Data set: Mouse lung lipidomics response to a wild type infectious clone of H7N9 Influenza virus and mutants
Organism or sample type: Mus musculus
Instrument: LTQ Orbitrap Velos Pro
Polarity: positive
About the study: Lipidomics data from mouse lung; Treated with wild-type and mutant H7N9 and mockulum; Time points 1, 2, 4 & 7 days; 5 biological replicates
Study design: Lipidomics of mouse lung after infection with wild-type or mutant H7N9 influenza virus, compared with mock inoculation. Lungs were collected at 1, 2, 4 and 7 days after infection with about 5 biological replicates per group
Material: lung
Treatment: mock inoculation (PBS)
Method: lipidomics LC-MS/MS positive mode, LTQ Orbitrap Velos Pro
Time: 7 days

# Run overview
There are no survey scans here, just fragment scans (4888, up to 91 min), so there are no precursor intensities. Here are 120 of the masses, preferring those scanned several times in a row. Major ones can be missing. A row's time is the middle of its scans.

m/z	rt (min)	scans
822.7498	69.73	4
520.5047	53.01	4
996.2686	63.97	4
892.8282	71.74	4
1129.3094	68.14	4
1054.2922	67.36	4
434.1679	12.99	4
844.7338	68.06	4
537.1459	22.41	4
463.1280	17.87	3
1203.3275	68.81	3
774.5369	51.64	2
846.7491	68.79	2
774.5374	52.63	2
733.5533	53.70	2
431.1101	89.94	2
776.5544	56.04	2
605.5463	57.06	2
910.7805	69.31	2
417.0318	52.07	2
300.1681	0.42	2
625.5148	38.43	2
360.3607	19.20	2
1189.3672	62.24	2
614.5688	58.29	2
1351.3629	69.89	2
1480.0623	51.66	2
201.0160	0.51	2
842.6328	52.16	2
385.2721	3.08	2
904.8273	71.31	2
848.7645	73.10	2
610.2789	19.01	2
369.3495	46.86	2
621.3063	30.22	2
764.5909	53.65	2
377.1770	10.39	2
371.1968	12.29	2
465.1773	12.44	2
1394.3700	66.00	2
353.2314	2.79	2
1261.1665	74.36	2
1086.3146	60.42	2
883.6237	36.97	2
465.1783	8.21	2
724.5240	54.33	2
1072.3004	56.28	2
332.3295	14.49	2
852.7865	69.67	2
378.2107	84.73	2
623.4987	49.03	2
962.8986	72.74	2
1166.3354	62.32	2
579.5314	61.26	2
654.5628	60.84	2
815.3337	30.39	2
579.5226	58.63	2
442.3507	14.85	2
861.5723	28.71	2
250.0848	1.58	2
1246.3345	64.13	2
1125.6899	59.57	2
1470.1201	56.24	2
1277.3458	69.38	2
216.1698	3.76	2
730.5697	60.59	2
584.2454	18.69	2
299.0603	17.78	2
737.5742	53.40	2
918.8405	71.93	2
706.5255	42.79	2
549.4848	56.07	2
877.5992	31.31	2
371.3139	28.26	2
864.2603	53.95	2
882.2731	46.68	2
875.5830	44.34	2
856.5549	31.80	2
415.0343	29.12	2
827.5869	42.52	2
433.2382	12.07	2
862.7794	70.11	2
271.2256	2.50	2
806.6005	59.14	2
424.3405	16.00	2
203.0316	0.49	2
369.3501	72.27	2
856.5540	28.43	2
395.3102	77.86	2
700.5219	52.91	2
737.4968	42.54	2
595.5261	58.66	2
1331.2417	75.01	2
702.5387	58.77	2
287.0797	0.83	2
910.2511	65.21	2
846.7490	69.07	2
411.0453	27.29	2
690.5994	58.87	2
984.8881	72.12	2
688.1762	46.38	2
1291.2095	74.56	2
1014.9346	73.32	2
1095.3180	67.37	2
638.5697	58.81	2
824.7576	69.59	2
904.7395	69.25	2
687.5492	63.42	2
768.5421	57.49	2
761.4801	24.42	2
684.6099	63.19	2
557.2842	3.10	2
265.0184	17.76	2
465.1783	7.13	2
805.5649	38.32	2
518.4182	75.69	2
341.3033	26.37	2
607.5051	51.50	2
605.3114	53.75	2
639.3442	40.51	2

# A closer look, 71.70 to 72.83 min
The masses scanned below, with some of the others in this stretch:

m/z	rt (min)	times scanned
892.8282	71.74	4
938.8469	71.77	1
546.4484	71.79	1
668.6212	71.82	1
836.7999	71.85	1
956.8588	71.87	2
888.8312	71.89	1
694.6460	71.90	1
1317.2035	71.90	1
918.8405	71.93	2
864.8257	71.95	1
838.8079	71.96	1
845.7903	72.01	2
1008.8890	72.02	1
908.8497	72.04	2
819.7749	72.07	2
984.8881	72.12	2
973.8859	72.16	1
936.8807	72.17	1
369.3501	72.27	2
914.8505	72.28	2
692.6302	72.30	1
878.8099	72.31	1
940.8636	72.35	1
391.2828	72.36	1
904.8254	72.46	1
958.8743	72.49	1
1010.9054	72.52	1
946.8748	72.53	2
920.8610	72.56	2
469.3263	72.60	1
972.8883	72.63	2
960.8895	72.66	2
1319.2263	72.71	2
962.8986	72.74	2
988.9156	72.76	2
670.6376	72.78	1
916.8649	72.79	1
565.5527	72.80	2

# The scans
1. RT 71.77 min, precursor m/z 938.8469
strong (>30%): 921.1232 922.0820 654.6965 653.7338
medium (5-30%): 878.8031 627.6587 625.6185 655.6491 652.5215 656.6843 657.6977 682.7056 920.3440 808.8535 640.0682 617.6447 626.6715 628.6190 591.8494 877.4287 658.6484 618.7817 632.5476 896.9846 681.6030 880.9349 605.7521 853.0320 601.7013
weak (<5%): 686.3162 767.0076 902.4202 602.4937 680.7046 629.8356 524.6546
Ion formula probably C61H112NO5+. This ion alone may not settle the call.

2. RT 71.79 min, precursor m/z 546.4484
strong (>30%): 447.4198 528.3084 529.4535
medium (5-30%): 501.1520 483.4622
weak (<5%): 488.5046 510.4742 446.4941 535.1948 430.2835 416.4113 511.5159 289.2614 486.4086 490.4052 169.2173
Ion formula probably C34H60NO4+. Estimated probability 0.52.

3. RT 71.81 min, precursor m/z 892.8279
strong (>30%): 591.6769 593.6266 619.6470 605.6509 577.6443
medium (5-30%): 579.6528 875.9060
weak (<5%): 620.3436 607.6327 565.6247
Ion C56H110NO6+, likely [M+NH4]+ of C56H106O6; structure open.

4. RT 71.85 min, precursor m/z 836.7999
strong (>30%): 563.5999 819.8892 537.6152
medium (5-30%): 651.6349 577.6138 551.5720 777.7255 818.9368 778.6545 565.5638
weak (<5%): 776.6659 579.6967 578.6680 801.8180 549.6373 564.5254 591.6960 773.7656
Ion formula probably C53H106NO5+. A better scan would help confirm this.

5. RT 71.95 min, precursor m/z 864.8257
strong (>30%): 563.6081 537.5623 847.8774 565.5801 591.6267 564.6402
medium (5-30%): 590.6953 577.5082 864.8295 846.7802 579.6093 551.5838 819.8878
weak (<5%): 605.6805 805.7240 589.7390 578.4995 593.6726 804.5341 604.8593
Ion formula probably C55H108NO5+. What was isolated is the M+2 isotope of that ion. Estimated probability 0.52.

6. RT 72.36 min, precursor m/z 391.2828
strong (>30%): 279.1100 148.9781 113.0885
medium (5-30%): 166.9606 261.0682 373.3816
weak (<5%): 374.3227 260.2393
Ion formula probably C24H39O4+. A better scan would help confirm this. Some main peaks are unassigned, so the spectrum may be mixed.

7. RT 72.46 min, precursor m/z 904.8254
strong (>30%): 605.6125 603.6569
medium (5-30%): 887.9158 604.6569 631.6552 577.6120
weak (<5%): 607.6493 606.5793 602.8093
Ion formula probably C57H110NO6+.

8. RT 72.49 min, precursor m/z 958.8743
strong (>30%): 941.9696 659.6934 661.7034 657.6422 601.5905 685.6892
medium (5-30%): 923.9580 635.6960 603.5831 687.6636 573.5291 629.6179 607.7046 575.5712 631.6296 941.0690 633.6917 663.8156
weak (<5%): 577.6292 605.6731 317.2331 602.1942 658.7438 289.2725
Ion formula probably C61H116NO6+.

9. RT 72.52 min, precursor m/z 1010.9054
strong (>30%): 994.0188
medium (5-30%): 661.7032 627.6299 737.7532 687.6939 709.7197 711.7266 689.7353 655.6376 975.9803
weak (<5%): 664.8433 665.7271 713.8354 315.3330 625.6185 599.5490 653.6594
Ion formula probably C65H120NO6+. Some main peaks are unassigned, so the spectrum may be mixed.

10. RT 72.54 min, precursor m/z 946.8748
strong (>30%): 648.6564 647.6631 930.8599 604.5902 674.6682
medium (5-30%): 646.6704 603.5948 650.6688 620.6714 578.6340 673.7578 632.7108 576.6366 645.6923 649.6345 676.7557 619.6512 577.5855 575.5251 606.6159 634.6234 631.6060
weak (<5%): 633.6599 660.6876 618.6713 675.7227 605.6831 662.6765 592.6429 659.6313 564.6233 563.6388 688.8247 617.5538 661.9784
Ion formula probably C60H116NO6+.

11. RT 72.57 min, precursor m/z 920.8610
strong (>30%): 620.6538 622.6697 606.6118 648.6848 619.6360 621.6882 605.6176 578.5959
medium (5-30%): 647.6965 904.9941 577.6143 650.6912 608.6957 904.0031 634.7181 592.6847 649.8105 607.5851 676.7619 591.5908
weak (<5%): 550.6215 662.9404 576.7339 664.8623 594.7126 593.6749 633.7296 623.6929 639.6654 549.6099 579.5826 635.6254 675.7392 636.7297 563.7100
Ion formula probably C58H114NO6+.

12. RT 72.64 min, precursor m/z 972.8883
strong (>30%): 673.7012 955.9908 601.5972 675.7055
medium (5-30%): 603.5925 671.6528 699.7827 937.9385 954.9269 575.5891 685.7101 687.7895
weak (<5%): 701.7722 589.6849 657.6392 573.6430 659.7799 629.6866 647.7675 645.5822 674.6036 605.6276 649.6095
Ion formula probably C62H118NO6+.

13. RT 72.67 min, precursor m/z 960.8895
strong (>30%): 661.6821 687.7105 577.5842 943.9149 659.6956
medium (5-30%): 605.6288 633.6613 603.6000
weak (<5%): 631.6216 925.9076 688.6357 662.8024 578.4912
Ion formula probably C61H118NO6+. A better scan would help confirm this.

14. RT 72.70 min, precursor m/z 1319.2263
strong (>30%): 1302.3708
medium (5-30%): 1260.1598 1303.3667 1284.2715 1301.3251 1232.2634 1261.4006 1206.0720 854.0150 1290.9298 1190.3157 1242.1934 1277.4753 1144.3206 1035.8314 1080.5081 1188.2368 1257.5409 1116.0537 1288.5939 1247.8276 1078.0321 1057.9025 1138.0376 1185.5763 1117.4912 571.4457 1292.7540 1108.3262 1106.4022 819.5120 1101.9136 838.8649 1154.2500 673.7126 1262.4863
Ion formula probably C90H160NO4+. This ion alone may not settle the call.

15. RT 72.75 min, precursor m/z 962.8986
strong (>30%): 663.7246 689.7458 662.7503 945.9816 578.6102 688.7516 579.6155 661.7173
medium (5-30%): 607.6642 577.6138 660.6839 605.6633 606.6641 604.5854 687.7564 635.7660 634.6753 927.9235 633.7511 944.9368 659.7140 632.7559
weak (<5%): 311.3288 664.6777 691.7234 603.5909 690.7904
Ion formula probably C61H118NO6+. What was isolated is the M+2 isotope of that ion.

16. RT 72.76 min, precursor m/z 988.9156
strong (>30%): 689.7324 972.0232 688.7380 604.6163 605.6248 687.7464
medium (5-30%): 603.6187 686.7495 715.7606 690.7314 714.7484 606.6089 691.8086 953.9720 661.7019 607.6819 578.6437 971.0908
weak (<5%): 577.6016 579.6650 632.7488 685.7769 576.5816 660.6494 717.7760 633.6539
Ion formula probably C63H120NO6+. What was isolated is the M+2 isotope of that ion.

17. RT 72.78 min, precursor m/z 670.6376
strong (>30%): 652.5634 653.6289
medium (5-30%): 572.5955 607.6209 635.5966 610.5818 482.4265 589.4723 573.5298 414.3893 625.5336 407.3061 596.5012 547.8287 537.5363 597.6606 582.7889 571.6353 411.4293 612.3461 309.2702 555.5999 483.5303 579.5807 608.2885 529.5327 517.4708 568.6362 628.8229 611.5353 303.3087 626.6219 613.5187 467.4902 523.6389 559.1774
Likely inorganic or metal-containing ion. Estimated probability 0.65.

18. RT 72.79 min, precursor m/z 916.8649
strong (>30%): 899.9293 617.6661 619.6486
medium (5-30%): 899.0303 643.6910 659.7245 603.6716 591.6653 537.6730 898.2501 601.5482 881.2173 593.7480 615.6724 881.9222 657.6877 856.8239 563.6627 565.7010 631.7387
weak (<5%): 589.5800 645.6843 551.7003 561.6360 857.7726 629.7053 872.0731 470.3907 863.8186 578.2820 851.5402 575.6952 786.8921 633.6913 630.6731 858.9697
Ion formula probably C59H114NO5+. A better scan would help confirm this.

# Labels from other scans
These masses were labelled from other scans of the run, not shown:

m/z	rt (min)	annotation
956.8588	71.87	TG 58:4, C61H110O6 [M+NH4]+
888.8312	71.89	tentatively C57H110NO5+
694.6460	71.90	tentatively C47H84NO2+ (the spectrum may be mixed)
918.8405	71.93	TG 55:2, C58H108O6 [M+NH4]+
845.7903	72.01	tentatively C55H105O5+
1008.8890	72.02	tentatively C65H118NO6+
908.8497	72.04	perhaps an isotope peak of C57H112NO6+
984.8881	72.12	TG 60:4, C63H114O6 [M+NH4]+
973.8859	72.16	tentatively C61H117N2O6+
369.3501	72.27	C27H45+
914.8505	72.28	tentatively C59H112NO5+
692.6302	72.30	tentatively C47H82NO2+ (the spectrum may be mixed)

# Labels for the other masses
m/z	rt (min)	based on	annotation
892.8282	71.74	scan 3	probably C56H106O6 [M+NH4]+
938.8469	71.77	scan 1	tentatively C61H112NO5+
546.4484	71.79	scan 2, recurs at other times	tentatively C34H60NO4+ (perhaps background, or a peak's tail)
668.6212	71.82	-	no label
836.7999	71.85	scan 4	tentatively C53H106NO5+
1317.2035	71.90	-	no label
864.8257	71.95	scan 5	perhaps an isotope peak of C55H108NO5+
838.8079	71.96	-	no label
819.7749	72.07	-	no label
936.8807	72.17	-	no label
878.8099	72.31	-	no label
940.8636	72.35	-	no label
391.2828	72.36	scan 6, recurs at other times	tentatively C24H39O4+ (the spectrum may be mixed) (perhaps background, or a peak's tail)
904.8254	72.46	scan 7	tentatively C57H110NO6+
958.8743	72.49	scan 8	tentatively C61H116NO6+
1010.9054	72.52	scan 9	tentatively C65H120NO6+ (the spectrum may be mixed)
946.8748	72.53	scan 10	tentatively C60H116NO6+
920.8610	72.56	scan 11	tentatively C58H114NO6+
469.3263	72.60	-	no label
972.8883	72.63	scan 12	tentatively C62H118NO6+
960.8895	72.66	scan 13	tentatively C61H118NO6+
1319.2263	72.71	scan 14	tentatively C90H160NO4+
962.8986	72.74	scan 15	perhaps an isotope peak of C61H118NO6+
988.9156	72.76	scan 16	perhaps an isotope peak of C63H120NO6+
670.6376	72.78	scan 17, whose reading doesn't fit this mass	no label
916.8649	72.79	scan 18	tentatively C59H114NO5+
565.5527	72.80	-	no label